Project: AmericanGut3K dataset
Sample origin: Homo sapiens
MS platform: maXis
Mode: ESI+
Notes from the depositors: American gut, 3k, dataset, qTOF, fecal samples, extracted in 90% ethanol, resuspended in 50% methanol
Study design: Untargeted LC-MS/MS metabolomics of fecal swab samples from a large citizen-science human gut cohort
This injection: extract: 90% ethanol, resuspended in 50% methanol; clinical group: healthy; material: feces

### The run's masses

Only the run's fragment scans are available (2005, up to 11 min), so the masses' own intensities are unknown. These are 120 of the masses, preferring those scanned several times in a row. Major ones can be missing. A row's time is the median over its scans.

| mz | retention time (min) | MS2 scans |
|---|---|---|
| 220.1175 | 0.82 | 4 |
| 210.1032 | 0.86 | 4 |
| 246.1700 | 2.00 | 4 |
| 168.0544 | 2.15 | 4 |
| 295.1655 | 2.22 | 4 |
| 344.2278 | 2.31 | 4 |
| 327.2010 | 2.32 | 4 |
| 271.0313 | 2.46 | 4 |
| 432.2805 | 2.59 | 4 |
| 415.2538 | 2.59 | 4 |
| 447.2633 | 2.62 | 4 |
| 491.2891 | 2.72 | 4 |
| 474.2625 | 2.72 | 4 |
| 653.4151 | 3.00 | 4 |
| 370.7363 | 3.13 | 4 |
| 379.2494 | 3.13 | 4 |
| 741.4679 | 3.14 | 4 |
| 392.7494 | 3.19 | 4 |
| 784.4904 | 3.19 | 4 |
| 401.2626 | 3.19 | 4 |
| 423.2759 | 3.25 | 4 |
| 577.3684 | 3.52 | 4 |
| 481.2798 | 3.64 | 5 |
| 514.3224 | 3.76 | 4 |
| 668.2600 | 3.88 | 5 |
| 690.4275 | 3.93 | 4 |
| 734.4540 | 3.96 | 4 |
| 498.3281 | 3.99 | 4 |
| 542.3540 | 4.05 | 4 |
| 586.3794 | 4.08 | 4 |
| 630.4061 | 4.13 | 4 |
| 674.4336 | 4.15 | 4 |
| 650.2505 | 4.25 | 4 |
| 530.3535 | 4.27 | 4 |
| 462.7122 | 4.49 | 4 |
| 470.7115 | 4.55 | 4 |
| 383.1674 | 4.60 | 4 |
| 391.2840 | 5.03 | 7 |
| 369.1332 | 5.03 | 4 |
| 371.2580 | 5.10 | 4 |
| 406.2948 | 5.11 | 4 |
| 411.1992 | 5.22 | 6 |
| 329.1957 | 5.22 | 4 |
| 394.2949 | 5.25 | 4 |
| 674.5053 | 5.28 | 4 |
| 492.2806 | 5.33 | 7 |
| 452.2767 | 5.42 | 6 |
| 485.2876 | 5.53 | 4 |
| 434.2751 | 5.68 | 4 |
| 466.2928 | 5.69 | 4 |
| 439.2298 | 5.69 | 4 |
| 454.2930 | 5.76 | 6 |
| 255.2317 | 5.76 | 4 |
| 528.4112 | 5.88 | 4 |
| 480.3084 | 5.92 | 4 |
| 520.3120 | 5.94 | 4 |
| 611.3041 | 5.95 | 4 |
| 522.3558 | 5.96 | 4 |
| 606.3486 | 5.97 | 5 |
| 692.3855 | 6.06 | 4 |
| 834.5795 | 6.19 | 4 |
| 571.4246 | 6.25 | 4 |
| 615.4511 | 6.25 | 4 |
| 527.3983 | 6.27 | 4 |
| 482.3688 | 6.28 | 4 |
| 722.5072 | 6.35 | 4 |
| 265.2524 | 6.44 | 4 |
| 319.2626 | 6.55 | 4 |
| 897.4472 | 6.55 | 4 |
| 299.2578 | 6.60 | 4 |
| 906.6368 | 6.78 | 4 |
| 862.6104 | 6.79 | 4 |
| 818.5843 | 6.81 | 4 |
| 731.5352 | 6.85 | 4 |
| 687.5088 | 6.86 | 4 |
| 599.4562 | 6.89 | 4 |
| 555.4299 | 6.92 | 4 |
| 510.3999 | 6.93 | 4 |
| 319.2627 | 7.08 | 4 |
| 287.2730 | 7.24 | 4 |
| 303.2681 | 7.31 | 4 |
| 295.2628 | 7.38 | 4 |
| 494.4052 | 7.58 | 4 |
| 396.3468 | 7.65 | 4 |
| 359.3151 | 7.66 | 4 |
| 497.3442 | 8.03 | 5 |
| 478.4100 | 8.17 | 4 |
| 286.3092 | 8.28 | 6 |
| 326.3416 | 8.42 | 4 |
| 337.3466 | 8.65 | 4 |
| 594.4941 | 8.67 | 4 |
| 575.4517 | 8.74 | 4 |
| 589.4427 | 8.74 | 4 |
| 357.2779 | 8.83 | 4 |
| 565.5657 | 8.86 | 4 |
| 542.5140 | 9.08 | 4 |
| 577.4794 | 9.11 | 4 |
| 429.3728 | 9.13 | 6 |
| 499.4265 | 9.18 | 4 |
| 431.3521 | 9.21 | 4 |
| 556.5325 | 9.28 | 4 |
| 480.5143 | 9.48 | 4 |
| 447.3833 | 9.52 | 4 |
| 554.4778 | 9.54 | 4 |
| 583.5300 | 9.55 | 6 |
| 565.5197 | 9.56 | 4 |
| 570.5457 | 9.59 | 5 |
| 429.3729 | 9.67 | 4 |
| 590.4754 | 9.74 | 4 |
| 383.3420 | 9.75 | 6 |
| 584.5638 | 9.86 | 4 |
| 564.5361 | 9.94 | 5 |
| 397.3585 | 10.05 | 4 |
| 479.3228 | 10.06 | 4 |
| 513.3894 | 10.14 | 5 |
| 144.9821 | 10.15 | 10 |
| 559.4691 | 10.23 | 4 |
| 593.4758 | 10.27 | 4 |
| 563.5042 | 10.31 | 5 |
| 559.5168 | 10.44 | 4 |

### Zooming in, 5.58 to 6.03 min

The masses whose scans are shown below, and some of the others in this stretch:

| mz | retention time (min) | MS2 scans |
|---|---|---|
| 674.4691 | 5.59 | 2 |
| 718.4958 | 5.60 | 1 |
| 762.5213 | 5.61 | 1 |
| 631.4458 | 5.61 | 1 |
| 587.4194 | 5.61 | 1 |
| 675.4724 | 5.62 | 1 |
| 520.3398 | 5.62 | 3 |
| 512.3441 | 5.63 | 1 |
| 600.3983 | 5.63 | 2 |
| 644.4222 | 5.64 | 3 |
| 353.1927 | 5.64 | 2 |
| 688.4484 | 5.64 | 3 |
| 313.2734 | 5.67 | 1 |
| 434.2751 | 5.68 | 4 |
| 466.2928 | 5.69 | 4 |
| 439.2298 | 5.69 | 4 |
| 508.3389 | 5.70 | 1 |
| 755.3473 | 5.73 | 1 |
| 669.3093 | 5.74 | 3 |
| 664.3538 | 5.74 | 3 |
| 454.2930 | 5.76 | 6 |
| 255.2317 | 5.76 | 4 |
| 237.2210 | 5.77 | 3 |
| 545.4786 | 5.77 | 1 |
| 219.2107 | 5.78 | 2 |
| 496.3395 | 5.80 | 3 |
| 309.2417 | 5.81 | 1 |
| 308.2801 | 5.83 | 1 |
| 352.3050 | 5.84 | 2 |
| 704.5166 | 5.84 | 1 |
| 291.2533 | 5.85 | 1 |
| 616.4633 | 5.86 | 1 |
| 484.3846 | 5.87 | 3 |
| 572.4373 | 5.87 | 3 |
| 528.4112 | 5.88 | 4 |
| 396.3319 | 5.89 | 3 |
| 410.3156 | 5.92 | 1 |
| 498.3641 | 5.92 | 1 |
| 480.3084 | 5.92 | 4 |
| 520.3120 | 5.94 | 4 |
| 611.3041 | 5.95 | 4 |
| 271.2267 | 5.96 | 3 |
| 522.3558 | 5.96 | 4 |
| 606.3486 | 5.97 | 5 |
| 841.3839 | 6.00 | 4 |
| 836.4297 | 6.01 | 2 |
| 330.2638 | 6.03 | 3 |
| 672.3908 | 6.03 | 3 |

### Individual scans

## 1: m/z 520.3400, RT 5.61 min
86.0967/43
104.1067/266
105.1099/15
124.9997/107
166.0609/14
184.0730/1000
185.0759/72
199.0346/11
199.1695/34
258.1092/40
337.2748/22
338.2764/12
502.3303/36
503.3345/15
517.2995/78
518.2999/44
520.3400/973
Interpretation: Fragments are those of a lysophosphatidylcholine. Mass fits LPC 18:2, C26H50NO7P, as [M+H]+. Double-bond position and branching are not determined.
Peak assignments:
- 86.0967 C5H12N+
- 104.1067 C5H14NO+
- 124.9997 C2H6O4P+
- 184.0730 C5H15NO4P+
- 520.3400 C26H51NO7P+ precursor

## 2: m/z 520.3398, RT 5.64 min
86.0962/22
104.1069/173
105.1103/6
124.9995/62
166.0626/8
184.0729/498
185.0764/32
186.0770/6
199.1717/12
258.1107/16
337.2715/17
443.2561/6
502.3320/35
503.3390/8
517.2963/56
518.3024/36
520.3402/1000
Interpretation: Fragments are those of a lysophosphatidylcholine. Mass fits LPC 18:2, C26H50NO7P, as [M+H]+.
Peak assignments:
- 86.0962 C5H12N+
- 104.1069 C5H14NO+
- 124.9995 C2H6O4P+
- 184.0729 C5H15NO4P+
- 520.3402 C26H51NO7P+ precursor

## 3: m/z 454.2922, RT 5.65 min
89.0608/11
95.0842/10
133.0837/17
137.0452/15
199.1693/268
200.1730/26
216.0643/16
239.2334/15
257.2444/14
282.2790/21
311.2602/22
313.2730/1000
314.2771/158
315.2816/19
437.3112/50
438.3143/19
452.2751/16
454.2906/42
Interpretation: LPE 16:0, C21H44NO7P, [M+H]+; lysophosphatidylethanolamine by its class-specific fragments.
Peak assignments:
- 199.1693 C12H23O2+
- 313.2730 C19H37O3+
- 454.2906 C21H45NO7P+ precursor

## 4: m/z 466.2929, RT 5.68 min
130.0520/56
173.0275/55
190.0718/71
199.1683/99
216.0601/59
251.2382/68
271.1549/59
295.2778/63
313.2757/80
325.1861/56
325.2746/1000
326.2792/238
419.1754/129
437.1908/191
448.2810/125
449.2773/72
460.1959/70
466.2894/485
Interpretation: lysophosphatidylethanolamine; LPE 17:1; C22H44NO7P; [M+H]+. Double-bond position and branching are not determined.
Peak assignments:
- 199.1683 C12H23O2+
- 448.2810 C22H43NO6P+
- 466.2894 C22H45NO7P+ precursor

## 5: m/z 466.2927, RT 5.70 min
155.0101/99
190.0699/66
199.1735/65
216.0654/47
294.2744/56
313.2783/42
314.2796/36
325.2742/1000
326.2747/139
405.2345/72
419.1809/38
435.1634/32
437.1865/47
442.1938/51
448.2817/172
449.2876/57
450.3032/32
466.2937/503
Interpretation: Fragments are those of a lysophosphatidylethanolamine. Mass fits LPE 17:1, C22H44NO7P, as [M+H]+.
Peak assignments:
- 155.0101 C3H8O5P+
- 325.2742 C20H37O3+
- 448.2817 C22H43NO6P+
- 466.2937 C22H45NO7P+ precursor

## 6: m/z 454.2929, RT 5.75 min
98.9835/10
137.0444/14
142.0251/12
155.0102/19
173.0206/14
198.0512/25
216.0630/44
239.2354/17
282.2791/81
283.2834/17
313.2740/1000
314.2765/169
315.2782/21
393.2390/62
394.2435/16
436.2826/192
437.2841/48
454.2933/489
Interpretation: LPE 16:0, C21H44NO7P, [M+H]+; lysophosphatidylethanolamine by its class-specific fragments.
Peak assignments:
- 216.0630 C5H15NO6P+
- 282.2791 C18H36NO+
- 313.2740 C19H37O3+
- 393.2390 C19H38O6P+
- 436.2826 C21H43NO6P+
- 454.2933 C21H45NO7P+ precursor

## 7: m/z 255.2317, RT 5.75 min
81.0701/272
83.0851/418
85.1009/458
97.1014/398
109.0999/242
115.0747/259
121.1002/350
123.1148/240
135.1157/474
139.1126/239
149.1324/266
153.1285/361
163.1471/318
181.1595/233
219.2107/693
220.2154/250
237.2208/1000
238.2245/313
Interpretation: Composition C16H31O2+; not identified further.
Peak assignments:
- 81.0701 C6H9+
- 83.0851 C6H11+
- 85.1009 C6H13+
- 97.1014 C7H13+
- 115.0747 C6H11O2+
- 121.1002 C9H13+
- 135.1157 C10H15+
- 219.2107 C16H27+
- 237.2208 C16H29O+

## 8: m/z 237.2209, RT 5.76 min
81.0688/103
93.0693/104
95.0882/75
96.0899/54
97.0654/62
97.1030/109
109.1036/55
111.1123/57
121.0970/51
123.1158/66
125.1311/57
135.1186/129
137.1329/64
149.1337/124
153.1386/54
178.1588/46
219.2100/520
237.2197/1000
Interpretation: Composition C16H29O+; not identified further.
Peak assignments:
- 81.0688 C6H9+
- 93.0693 C7H9+
- 97.0654 C6H9O+
- 123.1158 C9H15+
- 137.1329 C10H17+
- 219.2100 C16H27+
- 237.2197 C16H29O+ precursor

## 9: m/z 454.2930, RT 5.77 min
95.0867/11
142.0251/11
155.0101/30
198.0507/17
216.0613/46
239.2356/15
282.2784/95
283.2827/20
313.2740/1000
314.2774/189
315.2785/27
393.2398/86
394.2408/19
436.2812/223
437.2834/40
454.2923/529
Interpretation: LPE 16:0, C21H44NO7P, [M+H]+; lysophosphatidylethanolamine by its class-specific fragments. Branching and the place of the chain on the backbone are not determined.
Peak assignments:
- 282.2784 C18H36NO+
- 313.2740 C19H37O3+
- 393.2398 C19H38O6P+
- 436.2812 C21H43NO6P+
- 454.2923 C21H45NO7P+ precursor

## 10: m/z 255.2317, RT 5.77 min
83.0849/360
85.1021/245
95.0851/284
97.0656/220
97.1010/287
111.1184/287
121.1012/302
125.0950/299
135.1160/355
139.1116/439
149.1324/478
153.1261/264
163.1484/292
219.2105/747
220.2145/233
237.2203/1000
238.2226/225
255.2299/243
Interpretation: Composition C16H31O2+; not identified further.
Peak assignments:
- 83.0849 C6H11+
- 95.0851 C7H11+
- 97.1010 C7H13+
- 121.1012 C9H13+
- 125.0950 C8H13O+
- 135.1160 C10H15+
- 139.1116 C9H15O+
- 153.1261 C10H17O+
- 219.2105 C16H27+
- 237.2203 C16H29O+
- 255.2299 C16H31O2+ precursor

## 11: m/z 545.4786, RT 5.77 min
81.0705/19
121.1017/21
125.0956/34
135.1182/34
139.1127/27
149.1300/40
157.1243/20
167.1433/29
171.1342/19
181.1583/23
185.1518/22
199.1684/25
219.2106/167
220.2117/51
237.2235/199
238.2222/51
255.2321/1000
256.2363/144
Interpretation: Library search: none. Candidate ion formulas, none certain: C32H65O6+ 0.29.

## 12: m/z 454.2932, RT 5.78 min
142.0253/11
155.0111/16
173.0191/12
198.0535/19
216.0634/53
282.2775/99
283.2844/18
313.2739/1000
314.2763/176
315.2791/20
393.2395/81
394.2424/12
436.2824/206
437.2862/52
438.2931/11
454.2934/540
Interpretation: Level 3: LPE 16:0 | C21H44NO7P | [M+H]+.
Peak assignments:
- 216.0634 C5H15NO6P+
- 313.2739 C19H37O3+
- 393.2395 C19H38O6P+
- 436.2824 C21H43NO6P+
- 454.2934 C21H45NO7P+ precursor

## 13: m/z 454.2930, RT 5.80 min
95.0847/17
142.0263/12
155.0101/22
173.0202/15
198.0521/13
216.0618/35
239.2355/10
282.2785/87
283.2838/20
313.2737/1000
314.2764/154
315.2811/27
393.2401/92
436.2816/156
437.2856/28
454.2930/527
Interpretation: LPE 16:0, C21H44NO7P, [M+H]+; lysophosphatidylethanolamine by its class-specific fragments.
Peak assignments:
- 282.2785 C18H36NO+
- 313.2737 C19H37O3+
- 393.2401 C19H38O6P+
- 436.2816 C21H43NO6P+
- 454.2930 C21H45NO7P+ precursor

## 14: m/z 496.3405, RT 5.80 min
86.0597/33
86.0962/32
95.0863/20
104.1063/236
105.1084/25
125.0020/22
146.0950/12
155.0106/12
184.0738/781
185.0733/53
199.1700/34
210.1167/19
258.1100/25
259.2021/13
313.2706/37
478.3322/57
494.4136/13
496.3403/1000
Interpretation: Level 3: LPC 16:0 | C24H50NO7P | [M+H]+.
Peak assignments:
- 86.0597 C4H8NO+
- 86.0962 C5H12N+
- 104.1063 C5H14NO+
- 184.0738 C5H15NO4P+
- 496.3403 C24H51NO7P+ precursor

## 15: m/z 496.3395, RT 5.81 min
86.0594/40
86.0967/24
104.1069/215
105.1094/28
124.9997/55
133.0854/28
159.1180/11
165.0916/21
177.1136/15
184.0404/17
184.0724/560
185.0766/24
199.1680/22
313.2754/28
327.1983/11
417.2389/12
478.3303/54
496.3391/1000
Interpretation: [M+H]+ of LPC 16:0, C24H50NO7P (rule-based lipid annotation). The spectrum gives chain length, not branching or attachment site.
Peak assignments:
- 86.0594 C4H8NO+
- 86.0967 C5H12N+
- 104.1069 C5H14NO+
- 124.9997 C2H6O4P+
- 184.0724 C5H15NO4P+
- 496.3391 C24H51NO7P+ precursor

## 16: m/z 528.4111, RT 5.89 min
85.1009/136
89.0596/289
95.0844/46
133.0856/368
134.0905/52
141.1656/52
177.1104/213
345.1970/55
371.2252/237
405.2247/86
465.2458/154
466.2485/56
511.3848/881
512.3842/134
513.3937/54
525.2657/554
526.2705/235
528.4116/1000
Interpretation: Ion C26H58NO9+, likely [M+NH4]+ of C26H54O9; structure open.
Chance of each structure for C26H54O9 [M+NH4]+:
- 45% CCCCCCCCCCOCCOCCOCCOCCOCCOCCOCCOCCO
- 5% CC(C)CCCCCCCOCCOCCOCCOCCOCCOCCOCCOCCO
- 4% CCCCCC(CCC)COCCOCCOCCOCCOCCOCCOCCOCCO
- 46% other
Peak assignments:
- 85.1009 C6H13+
- 89.0596 C4H9O2+
- 95.0844 C7H11+
- 133.0856 C6H13O3+
- 511.3848 C26H55O9+
- 528.4116 C26H58NO9+ precursor

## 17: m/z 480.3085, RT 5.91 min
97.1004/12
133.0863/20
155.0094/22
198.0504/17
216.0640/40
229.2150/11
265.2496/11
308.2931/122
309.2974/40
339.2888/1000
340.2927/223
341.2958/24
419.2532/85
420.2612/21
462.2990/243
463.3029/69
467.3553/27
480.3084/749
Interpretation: Lipid: LPE 18:1 (C23H46NO7P, [M+H]+).
Peak assignments:
- 308.2931 C20H38NO+
- 339.2888 C21H39O3+
- 480.3084 C23H47NO7P+ precursor

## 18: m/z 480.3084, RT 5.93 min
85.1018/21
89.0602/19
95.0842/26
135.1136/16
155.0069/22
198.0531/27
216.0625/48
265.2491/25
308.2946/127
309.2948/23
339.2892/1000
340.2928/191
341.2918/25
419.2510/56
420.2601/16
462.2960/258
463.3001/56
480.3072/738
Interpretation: LPE 18:1, C23H46NO7P, [M+H]+; lysophosphatidylethanolamine by its class-specific fragments. The chain is known only by its carbons and double bonds.
Peak assignments:
- 216.0625 C5H15NO6P+
- 308.2946 C20H38NO+
- 339.2892 C21H39O3+
- 462.2960 C23H45NO6P+
- 480.3072 C23H47NO7P+ precursor

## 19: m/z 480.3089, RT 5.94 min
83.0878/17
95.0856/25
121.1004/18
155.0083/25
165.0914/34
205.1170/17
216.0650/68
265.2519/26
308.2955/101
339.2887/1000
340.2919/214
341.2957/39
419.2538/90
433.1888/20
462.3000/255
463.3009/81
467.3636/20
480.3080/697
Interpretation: lysophosphatidylethanolamine; LPE 18:1; C23H46NO7P; [M+H]+.
Peak assignments:
- 339.2887 C21H39O3+
- 419.2538 C21H40O6P+
- 480.3080 C23H47NO7P+ precursor

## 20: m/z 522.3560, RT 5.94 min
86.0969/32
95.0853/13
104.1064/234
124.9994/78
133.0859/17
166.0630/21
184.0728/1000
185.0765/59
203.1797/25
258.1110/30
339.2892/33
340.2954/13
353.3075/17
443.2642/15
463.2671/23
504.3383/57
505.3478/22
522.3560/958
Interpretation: [M+H]+ of LPC 18:1, C26H52NO7P (rule-based lipid annotation).
Peak assignments:
- 104.1064 C5H14NO+
- 124.9994 C2H6O4P+
- 184.0728 C5H15NO4P+
- 522.3560 C26H53NO7P+ precursor

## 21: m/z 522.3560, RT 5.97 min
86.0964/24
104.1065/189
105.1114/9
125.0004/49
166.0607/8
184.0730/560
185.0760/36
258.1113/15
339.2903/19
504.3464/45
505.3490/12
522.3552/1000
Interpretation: Level 3: LPC 18:1 | C26H52NO7P | [M+H]+. The chain is known only by its carbons and double bonds.
Peak assignments:
- 86.0964 C5H12N+
- 104.1065 C5H14NO+
- 125.0004 C2H6O4P+
- 184.0730 C5H15NO4P+
- 522.3552 C26H53NO7P+ precursor

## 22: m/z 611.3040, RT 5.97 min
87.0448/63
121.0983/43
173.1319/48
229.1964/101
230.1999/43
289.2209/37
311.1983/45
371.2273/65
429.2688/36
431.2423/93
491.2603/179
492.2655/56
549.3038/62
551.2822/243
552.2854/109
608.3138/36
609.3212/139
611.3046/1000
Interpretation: Tentative composition C29H48NaO12+. This scan alone may not settle the call.
Peak assignments:
- 87.0448 C4H7O2+
- 173.1319 C13H17+
- 311.1983 C19H28NaO2+
- 371.2273 C16H35O9+
- 429.2688 C19H41O10+
- 491.2603 C25H40NaO8+
- 549.3038 C28H46NaO9+
- 551.2822 C27H44NaO10+
- 611.3046 C29H48NaO12+ precursor

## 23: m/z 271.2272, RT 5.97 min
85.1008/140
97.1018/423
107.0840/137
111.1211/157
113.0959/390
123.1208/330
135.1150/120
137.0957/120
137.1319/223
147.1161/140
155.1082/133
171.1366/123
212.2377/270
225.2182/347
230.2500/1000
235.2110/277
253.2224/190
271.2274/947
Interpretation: Composition C16H31O3+; not identified further. This scan alone may not settle the call.

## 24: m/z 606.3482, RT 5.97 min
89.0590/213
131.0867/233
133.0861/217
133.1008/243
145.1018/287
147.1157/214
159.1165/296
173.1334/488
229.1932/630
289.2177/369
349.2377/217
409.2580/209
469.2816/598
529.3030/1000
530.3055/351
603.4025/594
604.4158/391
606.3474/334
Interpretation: Tentative composition C29H52NO12+. This scan alone may not settle the call.

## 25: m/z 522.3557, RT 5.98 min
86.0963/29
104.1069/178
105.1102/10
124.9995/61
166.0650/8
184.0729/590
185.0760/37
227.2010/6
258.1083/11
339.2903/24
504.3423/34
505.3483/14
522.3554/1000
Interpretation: LPC 18:1, C26H52NO7P, [M+H]+; lysophosphatidylcholine by its class-specific fragments.
Peak assignments:
- 86.0963 C5H12N+
- 104.1069 C5H14NO+
- 124.9995 C2H6O4P+
- 184.0729 C5H15NO4P+
- 504.3423 C26H51NO6P+
- 522.3554 C26H53NO7P+ precursor

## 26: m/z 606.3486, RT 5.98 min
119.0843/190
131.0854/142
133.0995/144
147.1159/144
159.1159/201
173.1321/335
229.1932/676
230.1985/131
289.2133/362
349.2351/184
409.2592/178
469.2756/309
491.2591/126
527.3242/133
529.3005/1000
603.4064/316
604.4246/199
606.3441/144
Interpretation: Composition C29H52NO12+; not identified further. This scan alone may not settle the call.

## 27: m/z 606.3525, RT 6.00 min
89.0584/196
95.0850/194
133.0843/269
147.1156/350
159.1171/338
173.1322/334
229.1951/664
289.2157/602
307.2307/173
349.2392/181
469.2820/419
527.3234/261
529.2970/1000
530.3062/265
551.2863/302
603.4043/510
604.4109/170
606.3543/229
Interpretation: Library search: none. No formula scored well. Fragments with one fitting formula: 173.1322 C13H17+, 159.1171 C12H15+, 95.0850 C7H11+.

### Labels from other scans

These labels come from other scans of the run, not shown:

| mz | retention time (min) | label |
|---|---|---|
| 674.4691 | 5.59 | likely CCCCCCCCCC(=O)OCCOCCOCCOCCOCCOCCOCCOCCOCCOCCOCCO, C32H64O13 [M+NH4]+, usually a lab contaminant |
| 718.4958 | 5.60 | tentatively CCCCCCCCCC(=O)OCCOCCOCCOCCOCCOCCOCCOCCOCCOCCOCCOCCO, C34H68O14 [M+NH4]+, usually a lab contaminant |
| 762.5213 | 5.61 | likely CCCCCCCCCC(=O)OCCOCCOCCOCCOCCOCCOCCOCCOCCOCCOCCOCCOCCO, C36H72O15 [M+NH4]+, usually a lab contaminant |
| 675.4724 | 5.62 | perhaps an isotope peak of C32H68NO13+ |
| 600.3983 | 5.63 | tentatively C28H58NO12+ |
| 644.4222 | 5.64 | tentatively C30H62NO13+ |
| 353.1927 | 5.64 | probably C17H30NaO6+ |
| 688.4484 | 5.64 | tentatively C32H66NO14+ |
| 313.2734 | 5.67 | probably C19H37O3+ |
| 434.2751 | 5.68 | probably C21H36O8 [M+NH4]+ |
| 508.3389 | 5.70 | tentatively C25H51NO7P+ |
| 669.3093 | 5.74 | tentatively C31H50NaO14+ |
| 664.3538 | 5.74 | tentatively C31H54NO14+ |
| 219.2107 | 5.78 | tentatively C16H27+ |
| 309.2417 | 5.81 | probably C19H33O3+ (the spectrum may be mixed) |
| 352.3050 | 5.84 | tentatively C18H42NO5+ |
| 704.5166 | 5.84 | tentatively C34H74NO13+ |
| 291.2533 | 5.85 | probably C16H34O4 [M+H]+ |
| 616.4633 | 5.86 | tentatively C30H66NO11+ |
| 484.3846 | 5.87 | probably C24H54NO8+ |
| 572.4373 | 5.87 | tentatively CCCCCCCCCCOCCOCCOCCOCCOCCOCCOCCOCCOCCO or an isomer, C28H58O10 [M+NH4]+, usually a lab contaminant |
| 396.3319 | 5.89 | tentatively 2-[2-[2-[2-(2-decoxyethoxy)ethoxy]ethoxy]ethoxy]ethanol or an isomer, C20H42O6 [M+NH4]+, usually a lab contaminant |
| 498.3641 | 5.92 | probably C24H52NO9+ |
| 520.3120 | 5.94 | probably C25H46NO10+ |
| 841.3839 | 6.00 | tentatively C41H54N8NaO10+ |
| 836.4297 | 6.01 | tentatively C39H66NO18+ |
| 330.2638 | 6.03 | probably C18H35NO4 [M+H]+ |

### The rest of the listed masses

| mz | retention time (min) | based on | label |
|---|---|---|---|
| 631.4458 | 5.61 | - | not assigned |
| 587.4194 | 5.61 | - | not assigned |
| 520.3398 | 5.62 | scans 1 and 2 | LPC 18:2, C26H50NO7P [M+H]+ |
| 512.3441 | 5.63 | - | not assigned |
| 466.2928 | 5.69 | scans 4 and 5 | LPE 17:1, C22H44NO7P [M+H]+ |
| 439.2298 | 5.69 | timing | probably [M+Na]+ of the molecule that gives 434.2751 (C21H36O8) |
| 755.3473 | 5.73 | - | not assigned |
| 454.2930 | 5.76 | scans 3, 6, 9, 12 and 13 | LPE 16:0, C21H44NO7P [M+H]+ |
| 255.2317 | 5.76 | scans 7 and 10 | C16H31O2+ |
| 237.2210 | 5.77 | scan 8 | C16H29O+ |
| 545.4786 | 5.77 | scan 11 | not assigned |
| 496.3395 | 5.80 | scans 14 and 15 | LPC 16:0, C24H50NO7P [M+H]+ |
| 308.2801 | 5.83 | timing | probably [M+NH4]+ of the molecule that gives 291.2533 (C16H34O4) |
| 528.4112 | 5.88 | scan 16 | probably C26H54O9 [M+NH4]+ |
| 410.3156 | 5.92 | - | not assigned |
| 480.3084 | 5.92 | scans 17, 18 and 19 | LPE 18:1, C23H46NO7P [M+H]+ |
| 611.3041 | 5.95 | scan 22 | tentatively C29H48NaO12+ |
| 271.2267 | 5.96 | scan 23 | probably C16H31O3+ |
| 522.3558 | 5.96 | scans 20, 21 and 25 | LPC 18:1, C26H52NO7P [M+H]+ |
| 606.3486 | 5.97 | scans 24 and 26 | tentatively C29H52NO12+ |
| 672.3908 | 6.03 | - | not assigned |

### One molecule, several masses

- At 5.68 min, 2 masses probably come from one molecule, C21H36O8: 434.2751 [M+NH4]+ and 439.2298 [M+Na]+.
- At 5.85 min, 2 masses probably come from one molecule, C16H34O4: 291.2533 [M+H]+ and 308.2801 [M+NH4]+.